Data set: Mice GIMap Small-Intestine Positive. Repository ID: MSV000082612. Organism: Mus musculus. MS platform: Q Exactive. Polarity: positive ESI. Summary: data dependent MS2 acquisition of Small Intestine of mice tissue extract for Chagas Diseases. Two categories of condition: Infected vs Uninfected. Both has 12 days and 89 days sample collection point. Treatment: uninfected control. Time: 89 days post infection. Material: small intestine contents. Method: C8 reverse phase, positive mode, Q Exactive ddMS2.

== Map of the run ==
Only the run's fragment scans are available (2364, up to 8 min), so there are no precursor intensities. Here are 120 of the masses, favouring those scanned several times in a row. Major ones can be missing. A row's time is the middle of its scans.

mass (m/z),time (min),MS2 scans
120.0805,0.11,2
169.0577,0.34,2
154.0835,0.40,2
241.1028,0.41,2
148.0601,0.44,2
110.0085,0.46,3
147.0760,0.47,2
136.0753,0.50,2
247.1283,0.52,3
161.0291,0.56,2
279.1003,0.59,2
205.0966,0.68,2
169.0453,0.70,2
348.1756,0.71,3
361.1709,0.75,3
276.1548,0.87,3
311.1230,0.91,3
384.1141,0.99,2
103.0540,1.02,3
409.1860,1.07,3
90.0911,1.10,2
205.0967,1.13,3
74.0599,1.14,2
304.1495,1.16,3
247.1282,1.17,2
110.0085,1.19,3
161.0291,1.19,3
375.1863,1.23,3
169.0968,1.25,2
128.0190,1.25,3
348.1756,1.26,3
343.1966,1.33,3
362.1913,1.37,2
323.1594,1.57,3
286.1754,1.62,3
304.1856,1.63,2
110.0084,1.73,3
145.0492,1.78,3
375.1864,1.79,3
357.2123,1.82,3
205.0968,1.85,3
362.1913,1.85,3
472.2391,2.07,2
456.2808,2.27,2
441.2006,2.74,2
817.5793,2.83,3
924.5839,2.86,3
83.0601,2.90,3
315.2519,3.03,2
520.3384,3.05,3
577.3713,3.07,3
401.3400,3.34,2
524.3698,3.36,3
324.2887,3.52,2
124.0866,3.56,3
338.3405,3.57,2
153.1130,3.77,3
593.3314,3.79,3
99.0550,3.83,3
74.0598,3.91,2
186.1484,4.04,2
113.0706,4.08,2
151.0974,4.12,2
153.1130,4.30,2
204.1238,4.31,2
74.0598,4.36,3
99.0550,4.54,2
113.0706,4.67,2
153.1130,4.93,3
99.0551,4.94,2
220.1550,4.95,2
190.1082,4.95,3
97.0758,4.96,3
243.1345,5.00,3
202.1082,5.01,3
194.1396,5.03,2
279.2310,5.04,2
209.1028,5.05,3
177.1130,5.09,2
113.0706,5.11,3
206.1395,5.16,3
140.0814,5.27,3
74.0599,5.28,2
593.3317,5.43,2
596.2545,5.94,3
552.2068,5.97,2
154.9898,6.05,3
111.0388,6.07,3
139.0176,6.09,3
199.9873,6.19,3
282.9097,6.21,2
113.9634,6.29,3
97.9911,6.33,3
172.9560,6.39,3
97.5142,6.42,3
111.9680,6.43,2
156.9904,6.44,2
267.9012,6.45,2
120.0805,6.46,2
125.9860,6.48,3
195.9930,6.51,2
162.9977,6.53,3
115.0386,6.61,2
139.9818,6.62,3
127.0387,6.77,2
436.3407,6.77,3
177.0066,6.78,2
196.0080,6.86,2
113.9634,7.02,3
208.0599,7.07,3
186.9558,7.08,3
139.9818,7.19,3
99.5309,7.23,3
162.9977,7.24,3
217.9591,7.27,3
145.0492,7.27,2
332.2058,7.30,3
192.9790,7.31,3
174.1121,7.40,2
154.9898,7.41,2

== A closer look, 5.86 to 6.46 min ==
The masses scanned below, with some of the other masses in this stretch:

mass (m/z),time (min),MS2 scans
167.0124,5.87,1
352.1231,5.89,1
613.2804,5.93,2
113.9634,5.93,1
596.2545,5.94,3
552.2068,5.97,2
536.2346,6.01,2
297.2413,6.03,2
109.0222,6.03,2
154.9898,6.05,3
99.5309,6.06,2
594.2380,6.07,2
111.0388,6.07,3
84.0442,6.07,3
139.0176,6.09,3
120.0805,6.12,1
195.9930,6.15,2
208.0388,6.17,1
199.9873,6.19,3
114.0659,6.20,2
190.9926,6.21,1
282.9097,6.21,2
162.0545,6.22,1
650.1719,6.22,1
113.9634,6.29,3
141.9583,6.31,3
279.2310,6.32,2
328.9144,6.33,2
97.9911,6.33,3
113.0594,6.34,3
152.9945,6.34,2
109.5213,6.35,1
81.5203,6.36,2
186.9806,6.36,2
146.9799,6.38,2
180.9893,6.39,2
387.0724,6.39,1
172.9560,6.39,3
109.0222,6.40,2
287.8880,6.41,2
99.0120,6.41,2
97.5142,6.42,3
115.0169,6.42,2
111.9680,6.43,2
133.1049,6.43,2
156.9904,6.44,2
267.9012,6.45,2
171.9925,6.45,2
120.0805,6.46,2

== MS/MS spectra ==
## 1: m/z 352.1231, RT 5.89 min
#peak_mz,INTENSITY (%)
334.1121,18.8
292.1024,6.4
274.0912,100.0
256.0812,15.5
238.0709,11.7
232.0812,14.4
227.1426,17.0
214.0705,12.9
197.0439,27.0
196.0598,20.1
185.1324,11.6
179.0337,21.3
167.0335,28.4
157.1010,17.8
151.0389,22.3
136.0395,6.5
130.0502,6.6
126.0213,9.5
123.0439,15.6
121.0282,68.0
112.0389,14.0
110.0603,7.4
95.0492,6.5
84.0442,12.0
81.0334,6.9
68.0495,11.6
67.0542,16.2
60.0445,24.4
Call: Fragment formulas: 274.0912 C11H16NO7+, 167.0335 C8H7O4+, 121.0282 C7H5O2+, 60.0445 C2H6NO+. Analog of Aceneuramic acid (CC(=O)NC(C(O)CC(=O)C(=O)O)C(O)C(O)C(O)CO); mass difference +42.0106, +C2H2O. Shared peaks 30, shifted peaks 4. Likely C13H21NO10, observed as [M+H]+. Likely change: an acetyl group added. The formula is firmer than the structure.

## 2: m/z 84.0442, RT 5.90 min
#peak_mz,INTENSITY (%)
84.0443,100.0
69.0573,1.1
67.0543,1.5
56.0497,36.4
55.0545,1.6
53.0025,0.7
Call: Composition C4H6NO+; not identified further. Possibly formed in the source.

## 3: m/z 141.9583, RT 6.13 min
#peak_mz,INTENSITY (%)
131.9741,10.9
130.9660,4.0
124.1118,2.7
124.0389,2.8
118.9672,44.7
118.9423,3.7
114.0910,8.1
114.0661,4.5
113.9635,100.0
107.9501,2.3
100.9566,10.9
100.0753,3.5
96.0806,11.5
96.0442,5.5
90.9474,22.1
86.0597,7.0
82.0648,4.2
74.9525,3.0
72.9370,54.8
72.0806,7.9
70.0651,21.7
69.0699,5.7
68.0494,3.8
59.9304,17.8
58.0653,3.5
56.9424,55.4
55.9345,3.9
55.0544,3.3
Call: Reads as inorganic or metal-containing ion.

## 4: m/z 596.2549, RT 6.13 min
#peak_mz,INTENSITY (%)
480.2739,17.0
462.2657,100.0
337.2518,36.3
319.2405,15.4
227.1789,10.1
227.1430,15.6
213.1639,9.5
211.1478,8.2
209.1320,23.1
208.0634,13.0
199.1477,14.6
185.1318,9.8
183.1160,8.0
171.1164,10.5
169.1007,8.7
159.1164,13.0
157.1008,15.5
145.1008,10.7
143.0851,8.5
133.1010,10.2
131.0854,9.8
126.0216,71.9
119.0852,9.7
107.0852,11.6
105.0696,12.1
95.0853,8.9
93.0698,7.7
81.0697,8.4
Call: Fragment formulas: 337.2518 C24H33O+, 209.1320 C16H17+, 126.0216 C2H8NO3S+. Best ion formula, uncertain: C26H46NO10S2+. Class: Steroids and steroid derivatives.

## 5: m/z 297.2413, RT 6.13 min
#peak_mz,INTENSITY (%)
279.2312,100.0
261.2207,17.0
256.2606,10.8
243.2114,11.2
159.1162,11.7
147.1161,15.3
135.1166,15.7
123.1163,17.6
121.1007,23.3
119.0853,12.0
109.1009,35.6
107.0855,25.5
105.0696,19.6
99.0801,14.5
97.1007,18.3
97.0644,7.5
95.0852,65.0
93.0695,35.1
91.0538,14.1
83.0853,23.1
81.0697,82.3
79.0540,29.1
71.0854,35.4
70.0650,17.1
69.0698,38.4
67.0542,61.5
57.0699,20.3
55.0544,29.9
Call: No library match. No formula scored well. Mass differences fit H2O to 279.2312, 2 H2O to 261.2207. Low-mass fragments fit 109.1009 C8H13+, 95.0852 C7H11+, 81.0697 C6H9+, 69.0698 C5H9+, 67.0542 C5H7+.

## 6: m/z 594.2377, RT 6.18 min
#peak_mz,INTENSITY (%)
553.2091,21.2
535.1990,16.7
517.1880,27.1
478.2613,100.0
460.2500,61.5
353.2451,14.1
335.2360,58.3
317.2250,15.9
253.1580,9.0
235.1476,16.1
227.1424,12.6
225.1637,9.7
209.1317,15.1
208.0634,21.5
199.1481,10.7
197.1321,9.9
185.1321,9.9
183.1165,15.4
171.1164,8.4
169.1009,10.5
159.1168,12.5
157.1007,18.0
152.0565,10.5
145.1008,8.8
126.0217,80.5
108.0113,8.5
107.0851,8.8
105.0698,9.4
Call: Likely formula C26H43NO10S2 ([M+H]+, ion C26H44NO10S2+). Class: Steroids and steroid derivatives.
Candidates for C26H43NO10S2 [M+H]+, with the chance of each: CC(CCC(=O)NCCS(=O)(=O)O)C1CCC2C3C(=O)CC4CC(OS(=O)(=O)O)CCC4(C)C3CC(O)C12C (in silico) 0.14 | not listed 0.86

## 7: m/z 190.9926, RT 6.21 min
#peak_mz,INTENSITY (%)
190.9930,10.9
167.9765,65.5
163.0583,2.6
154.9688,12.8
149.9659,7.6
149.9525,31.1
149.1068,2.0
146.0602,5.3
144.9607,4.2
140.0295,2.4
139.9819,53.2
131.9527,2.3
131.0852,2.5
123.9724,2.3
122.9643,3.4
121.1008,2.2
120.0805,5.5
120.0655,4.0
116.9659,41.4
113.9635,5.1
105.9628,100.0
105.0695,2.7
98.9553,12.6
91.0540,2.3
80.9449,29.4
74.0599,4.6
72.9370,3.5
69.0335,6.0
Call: Reads as inorganic or metal-containing ion.

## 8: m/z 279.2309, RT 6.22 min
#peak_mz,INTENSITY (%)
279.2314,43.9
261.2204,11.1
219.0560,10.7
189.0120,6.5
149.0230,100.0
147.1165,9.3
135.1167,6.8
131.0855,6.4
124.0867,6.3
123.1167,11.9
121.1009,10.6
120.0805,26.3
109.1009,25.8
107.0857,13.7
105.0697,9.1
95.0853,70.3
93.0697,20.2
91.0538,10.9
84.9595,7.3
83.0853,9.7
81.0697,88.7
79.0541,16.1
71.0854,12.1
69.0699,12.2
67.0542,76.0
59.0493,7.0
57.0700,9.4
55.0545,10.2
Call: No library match. No formula scored well. Mass differences fit H2O to 261.2204. Low-mass fragments fit 109.1009 C8H13+, 95.0853 C7H11+, 93.0697 C7H9+, 81.0697 C6H9+, 67.0542 C5H7+.

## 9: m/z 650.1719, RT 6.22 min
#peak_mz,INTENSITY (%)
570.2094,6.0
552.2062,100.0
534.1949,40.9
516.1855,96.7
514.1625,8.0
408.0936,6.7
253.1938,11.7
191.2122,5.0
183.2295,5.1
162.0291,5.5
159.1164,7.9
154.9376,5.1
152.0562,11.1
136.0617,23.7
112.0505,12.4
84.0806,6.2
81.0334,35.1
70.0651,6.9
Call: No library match. No formula scored well. Low-mass fragments fit 159.1164 C12H15+, 136.0617 C5H6N5+, 112.0505 C4H6N3O+, 81.0334 C5H5O+, 70.0651 C4H8N+. Possible markers: 136.0617 (protonated adenine).

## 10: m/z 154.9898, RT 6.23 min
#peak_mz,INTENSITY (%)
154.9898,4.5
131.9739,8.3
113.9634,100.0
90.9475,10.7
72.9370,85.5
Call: Reads as inorganic or metal-containing ion.

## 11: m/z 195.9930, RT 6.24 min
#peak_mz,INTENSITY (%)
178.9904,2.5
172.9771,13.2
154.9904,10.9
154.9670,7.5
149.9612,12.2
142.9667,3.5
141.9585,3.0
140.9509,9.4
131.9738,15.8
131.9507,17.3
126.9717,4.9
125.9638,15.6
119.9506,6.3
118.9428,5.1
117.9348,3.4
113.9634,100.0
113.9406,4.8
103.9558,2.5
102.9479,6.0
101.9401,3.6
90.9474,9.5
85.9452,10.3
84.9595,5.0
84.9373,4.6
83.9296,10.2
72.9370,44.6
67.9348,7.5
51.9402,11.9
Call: Reads as inorganic or metal-containing ion.

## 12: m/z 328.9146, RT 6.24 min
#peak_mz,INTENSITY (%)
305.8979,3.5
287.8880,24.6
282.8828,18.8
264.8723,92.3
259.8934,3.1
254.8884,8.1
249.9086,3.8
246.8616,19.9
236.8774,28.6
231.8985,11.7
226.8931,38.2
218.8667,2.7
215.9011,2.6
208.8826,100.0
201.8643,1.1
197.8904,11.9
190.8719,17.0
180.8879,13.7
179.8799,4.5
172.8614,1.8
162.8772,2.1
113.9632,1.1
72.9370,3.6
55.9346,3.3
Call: Reads as inorganic or metal-containing ion.

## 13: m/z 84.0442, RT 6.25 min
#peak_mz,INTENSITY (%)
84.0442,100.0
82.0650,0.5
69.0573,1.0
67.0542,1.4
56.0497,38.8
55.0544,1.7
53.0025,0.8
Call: Likely formula C4H5NO ([M+H]+, ion C4H6NO+).

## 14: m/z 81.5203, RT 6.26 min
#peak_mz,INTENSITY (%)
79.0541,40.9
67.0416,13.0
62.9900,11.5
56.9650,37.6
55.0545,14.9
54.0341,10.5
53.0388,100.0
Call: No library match. No formula scored well.

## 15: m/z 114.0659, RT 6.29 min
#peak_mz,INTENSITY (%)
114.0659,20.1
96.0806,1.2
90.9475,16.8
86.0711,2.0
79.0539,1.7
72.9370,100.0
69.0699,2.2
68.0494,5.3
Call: Best ion formula, uncertain: C4H8N3O+. Much of the strong signal is not assigned to this ion.

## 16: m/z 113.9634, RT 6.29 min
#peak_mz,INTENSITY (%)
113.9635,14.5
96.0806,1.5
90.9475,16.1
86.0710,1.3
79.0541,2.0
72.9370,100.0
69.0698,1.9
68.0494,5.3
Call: Reads as iron adduct ion (FeC2H4NO+).

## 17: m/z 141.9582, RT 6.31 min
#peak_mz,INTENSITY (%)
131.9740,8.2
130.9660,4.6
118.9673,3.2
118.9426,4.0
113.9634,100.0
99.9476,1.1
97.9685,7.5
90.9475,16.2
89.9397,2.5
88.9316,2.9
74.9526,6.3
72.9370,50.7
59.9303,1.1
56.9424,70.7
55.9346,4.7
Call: Reads as inorganic or metal-containing ion.

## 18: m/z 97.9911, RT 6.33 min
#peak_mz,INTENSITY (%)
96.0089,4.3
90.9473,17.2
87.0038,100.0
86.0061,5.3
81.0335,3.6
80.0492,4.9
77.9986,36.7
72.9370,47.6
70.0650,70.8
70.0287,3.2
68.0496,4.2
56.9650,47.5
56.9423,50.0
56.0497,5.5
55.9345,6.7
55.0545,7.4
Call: Reads as inorganic or metal-containing ion.

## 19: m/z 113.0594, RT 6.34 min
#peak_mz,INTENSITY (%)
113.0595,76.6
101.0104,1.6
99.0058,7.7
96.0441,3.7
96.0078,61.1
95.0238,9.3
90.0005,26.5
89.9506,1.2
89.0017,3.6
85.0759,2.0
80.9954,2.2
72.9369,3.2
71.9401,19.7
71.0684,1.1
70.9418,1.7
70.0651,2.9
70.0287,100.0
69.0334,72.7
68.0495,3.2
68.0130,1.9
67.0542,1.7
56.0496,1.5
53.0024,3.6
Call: Composition C6H9O2+; not identified further.

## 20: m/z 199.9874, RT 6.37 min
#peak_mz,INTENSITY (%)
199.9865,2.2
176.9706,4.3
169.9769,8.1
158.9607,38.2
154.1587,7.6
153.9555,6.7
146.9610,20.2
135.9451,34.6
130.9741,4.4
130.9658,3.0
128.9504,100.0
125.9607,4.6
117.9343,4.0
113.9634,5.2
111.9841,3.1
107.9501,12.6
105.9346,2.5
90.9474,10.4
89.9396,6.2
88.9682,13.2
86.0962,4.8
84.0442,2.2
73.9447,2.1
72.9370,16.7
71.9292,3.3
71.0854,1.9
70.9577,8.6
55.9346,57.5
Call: Reads as inorganic or metal-containing ion.

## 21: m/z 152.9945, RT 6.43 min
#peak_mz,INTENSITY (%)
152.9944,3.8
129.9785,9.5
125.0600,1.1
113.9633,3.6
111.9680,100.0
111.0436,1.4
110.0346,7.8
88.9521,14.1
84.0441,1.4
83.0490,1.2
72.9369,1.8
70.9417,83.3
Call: Reads as inorganic or metal-containing ion. This scan alone may not settle the call.

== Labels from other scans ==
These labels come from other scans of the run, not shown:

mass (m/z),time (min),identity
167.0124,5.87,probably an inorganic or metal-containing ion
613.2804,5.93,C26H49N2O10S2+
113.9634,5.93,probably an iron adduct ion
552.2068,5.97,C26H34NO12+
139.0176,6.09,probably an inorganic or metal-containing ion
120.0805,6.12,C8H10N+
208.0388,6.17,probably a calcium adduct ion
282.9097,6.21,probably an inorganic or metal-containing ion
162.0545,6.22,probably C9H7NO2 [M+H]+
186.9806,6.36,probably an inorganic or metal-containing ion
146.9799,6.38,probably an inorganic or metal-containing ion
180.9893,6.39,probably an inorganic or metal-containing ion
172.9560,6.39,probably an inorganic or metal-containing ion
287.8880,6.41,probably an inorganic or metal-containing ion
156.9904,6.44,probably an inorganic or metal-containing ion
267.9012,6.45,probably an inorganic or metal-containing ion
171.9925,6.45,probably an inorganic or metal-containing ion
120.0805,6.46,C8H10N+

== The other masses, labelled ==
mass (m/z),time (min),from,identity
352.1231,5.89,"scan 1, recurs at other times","probably C13H21NO10 [M+H]+ (perhaps background, or a peak's tail)"
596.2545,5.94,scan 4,tentatively C26H46NO10S2+
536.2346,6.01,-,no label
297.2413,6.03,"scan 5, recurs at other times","no label (perhaps background, or a peak's tail)"
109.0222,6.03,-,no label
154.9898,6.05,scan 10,probably an inorganic or metal-containing ion
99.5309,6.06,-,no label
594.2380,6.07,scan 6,probably C26H43NO10S2 [M+H]+
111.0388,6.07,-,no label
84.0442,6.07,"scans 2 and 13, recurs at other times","probably C4H5NO [M+H]+ (perhaps background, or a peak's tail)"
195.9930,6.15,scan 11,probably an inorganic or metal-containing ion
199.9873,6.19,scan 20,probably an inorganic or metal-containing ion
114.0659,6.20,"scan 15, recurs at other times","tentatively C4H8N3O+ (the spectrum may be mixed) (perhaps background, or a peak's tail)"
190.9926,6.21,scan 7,probably an inorganic or metal-containing ion
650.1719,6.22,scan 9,no label
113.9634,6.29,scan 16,probably an iron adduct ion
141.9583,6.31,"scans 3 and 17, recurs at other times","probably an inorganic or metal-containing ion (perhaps background, or a peak's tail)"
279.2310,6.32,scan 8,no label
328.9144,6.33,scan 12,probably an inorganic or metal-containing ion
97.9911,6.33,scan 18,probably an inorganic or metal-containing ion
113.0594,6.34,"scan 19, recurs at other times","probably C6H9O2+ (perhaps background, or a peak's tail)"
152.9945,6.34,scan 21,probably an inorganic or metal-containing ion
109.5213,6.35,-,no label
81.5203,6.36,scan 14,no label
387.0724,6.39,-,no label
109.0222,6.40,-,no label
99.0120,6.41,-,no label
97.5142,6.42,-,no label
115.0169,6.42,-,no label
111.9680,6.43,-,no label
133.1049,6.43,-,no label